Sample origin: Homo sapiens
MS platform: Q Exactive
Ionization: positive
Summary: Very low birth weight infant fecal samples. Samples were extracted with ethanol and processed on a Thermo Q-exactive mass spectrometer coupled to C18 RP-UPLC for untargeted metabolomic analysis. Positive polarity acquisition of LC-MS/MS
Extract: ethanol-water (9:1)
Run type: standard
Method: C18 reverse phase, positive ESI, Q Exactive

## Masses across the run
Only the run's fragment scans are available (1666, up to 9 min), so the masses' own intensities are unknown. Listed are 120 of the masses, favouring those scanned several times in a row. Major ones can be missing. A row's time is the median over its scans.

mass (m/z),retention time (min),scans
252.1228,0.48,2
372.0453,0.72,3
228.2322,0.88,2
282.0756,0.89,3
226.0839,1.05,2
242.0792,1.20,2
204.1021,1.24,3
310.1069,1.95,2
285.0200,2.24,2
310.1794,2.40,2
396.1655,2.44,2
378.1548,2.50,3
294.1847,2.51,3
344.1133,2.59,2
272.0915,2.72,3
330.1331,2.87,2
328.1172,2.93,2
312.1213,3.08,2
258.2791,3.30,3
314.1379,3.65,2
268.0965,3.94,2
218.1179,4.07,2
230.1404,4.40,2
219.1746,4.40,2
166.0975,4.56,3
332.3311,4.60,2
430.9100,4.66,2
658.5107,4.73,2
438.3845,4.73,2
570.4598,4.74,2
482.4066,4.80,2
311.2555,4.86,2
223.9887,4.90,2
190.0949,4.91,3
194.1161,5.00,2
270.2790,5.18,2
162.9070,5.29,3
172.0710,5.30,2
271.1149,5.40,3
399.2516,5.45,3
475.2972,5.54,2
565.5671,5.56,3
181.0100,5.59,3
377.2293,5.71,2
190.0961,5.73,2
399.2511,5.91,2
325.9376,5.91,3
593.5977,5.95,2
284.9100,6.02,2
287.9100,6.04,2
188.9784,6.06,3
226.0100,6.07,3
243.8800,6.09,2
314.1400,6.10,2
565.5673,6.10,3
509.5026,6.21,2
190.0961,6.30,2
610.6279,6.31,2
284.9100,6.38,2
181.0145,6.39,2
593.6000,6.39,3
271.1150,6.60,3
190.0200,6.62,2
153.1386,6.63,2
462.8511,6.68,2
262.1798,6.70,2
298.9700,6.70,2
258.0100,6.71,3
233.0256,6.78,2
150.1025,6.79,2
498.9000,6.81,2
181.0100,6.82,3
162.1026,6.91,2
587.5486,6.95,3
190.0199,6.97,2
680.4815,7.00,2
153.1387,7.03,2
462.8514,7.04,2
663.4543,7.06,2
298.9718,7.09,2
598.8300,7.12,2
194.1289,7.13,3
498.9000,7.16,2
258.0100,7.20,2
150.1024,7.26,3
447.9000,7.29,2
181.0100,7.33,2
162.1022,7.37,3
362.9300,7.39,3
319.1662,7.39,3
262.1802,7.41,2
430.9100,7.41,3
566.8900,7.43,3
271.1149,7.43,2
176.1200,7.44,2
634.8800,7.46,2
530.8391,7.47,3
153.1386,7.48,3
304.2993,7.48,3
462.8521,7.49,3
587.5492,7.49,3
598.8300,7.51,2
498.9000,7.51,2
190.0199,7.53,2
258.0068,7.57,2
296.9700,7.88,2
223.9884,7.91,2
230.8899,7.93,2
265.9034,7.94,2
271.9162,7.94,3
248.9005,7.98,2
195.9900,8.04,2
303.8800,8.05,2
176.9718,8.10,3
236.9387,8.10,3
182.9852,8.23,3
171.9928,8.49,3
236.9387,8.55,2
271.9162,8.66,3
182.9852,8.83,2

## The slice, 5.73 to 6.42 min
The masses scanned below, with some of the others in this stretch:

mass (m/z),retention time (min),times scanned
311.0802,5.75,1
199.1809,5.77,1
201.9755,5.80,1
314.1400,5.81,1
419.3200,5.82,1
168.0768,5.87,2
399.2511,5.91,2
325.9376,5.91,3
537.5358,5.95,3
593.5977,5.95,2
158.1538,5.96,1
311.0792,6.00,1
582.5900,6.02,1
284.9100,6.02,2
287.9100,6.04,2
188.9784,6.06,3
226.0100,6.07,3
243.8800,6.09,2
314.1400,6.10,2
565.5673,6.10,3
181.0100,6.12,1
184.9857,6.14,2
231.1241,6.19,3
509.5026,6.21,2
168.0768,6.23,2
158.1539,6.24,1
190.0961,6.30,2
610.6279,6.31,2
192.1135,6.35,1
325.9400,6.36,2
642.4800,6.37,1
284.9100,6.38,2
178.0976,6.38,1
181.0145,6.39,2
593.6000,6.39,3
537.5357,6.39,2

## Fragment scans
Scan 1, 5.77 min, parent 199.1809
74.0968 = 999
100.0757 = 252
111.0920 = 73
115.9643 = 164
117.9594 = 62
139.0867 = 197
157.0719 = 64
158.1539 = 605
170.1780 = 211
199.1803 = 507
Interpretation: Fragments: 158.1539 C9H20NO+, 74.0968 C4H12N+. Composition C11H23N2O+; not identified further.

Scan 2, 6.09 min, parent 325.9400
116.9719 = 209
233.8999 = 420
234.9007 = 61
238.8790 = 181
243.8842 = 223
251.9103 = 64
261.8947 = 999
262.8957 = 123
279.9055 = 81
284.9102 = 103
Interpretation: Reads as inorganic or metal-containing ion.

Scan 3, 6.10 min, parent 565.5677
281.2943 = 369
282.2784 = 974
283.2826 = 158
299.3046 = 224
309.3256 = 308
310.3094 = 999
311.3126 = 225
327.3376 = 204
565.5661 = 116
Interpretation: [M+H]+ of C36H72N2O2; probably N-[2-(hexadecanoylamino)ethyl]octadecanamide, CCCCCCCCCCCCCCCCCC(=O)NCCNC(=O)CCCCCCCCCCCCCCC or a near isomer. Likely class: Fatty Acyls.

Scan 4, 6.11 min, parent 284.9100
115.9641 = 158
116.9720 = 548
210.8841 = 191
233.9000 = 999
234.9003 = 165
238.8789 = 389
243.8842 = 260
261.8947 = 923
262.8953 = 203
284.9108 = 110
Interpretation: Reads as inorganic or metal-containing ion.

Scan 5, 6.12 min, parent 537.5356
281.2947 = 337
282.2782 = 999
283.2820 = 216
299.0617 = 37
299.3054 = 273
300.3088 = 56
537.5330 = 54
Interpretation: [M+H]+ of C34H68N2O2; a weak lead is N-[2-(hexadecanoylamino)ethyl]hexadecanamide, CCCCCCCCCCCCCCCC(=O)NCCNC(=O)CCCCCCCCCCCCCCC or something close to it. Likely class: Fatty Acyls.

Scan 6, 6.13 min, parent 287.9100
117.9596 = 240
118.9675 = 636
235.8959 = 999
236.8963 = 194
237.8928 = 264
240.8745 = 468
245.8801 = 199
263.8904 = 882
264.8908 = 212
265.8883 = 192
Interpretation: Reads as inorganic or metal-containing ion.

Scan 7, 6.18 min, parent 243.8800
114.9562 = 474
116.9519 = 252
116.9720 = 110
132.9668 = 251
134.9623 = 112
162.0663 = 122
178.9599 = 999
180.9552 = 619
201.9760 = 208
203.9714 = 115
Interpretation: Reads as inorganic or metal-containing ion.

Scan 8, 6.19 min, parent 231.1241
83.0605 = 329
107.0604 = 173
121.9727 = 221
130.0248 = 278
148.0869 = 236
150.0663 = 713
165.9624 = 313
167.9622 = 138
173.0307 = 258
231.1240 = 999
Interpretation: Composition C12H15N4O+; not identified further. A better scan would help confirm this.

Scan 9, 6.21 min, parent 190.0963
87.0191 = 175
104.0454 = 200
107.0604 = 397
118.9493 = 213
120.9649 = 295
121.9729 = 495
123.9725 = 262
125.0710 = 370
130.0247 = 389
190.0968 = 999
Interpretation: Assigned product ions: 125.0710 C6H9N2O+, 107.0604 C6H7N2+. C10H12N3O+; most likely C10H11N3O as [M+H]+. No structure assigned. Much of the strong signal is not assigned to this ion.

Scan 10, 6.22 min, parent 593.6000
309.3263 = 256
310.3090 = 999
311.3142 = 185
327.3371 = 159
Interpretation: Fragments: 327.3371 C20H43N2O+, 310.3090 C20H40NO+, 309.3263 C20H41N2+. [M+H]+ of C38H76N2O2; probably CCCCCCCCCCCCCCCCCC(=O)NCCNC(=O)CCCCCCCCCCCCCCCCC or a near isomer. Likely class: Fatty Acyls.

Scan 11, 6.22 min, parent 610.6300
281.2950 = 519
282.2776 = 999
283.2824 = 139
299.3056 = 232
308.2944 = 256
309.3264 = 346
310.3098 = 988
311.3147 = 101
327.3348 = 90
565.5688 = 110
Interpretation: Appears at about the same time as scan 10, and the two masses fit one molecule, C38H76N2O2, as [M+H]+ there and [M+NH4]+ here. That would make the ion C38H80N3O2+.

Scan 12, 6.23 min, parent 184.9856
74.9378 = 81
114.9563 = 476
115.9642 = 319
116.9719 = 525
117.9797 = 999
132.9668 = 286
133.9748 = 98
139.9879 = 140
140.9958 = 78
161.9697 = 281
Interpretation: Reads as inorganic or metal-containing ion.

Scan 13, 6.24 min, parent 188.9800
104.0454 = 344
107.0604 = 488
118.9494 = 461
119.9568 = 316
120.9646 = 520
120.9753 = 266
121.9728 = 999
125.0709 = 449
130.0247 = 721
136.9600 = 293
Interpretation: Reads as inorganic or metal-containing ion. A better scan would help confirm this.

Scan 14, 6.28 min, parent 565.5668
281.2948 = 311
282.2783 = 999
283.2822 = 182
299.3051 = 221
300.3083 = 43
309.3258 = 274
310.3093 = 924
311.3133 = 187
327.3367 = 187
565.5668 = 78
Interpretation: Fragments: 310.3093 C20H40NO+, 309.3258 C20H41N2+, 282.2783 C18H36NO+, 281.2948 C18H37N2+. [M+H]+ of C36H72N2O2; probably N-[2-(hexadecanoylamino)ethyl]octadecanamide, CCCCCCCCCCCCCCCCCC(=O)NCCNC(=O)CCCCCCCCCCCCCCC or a near isomer. Likely class: Fatty Acyls.

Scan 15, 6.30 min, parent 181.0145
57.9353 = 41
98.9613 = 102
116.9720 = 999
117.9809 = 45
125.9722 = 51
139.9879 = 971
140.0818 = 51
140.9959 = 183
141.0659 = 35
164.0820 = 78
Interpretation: Reads as inorganic or metal-containing ion.

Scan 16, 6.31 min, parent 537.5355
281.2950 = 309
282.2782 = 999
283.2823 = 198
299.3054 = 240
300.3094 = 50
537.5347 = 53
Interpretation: Assigned product ions: 299.3054 C18H39N2O+, 282.2782 C18H36NO+, 281.2950 C18H37N2+. [M+H]+ of C34H68N2O2; a weak lead is N-[2-(hexadecanoylamino)ethyl]hexadecanamide, CCCCCCCCCCCCCCCC(=O)NCCNC(=O)CCCCCCCCCCCCCCC or something close to it. Likely class: Fatty Acyls.

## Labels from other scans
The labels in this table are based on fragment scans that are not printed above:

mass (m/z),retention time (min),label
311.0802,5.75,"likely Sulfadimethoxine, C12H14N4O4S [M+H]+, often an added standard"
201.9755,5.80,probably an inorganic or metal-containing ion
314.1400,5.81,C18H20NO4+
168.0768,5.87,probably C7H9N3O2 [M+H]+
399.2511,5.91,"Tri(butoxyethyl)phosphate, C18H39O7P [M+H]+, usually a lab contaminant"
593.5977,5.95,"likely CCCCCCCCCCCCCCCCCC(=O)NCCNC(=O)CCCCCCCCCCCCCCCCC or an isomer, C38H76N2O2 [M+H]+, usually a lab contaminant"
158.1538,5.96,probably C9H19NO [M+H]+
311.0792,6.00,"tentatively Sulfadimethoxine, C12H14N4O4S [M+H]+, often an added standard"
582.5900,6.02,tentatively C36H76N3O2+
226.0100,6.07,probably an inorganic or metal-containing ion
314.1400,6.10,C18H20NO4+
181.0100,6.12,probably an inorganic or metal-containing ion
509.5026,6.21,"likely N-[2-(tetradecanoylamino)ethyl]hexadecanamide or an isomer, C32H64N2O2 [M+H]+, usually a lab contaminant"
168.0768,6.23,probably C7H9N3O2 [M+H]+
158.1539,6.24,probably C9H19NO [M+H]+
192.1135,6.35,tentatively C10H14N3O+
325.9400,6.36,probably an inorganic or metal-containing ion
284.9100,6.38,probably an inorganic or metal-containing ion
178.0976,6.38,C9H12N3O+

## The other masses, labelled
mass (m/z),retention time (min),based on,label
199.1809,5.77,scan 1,C11H23N2O+
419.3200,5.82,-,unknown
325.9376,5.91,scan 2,probably an inorganic or metal-containing ion
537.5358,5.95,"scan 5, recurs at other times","tentatively N-[2-(hexadecanoylamino)ethyl]hexadecanamide or an isomer, C34H68N2O2 [M+H]+, usually a lab contaminant (perhaps background, or a peak's tail)"
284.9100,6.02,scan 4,probably an inorganic or metal-containing ion
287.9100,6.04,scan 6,probably an inorganic or metal-containing ion
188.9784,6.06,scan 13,probably an inorganic or metal-containing ion
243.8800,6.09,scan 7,probably an inorganic or metal-containing ion
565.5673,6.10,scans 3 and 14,"likely N-[2-(hexadecanoylamino)ethyl]octadecanamide or an isomer, C36H72N2O2 [M+H]+, usually a lab contaminant"
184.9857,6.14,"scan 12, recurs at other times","probably an inorganic or metal-containing ion (perhaps background, or a peak's tail)"
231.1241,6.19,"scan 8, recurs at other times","probably C12H15N4O+ (perhaps background, or a peak's tail)"
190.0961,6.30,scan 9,probably C10H11N3O [M+H]+ (the spectrum may be mixed)
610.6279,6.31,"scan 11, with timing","probably [M+NH4]+ of the molecule that gives 593.6000 (C38H76N2O2), usually a lab contaminant"
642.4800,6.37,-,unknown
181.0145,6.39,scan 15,probably an inorganic or metal-containing ion
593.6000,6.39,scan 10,"likely CCCCCCCCCCCCCCCCCC(=O)NCCNC(=O)CCCCCCCCCCCCCCCCC or an isomer, C38H76N2O2 [M+H]+, usually a lab contaminant"
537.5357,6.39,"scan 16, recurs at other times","tentatively N-[2-(hexadecanoylamino)ethyl]hexadecanamide or an isomer, C34H68N2O2 [M+H]+, usually a lab contaminant (perhaps background, or a peak's tail)"

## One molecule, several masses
- At 6.39 min, 2 masses probably come from one molecule, likely CCCCCCCCCCCCCCCCCC(=O)NCCNC(=O)CCCCCCCCCCCCCCCCC or an isomer (C38H76N2O2), usually a lab contaminant: 593.6000 [M+H]+ and 610.6279 [M+NH4]+.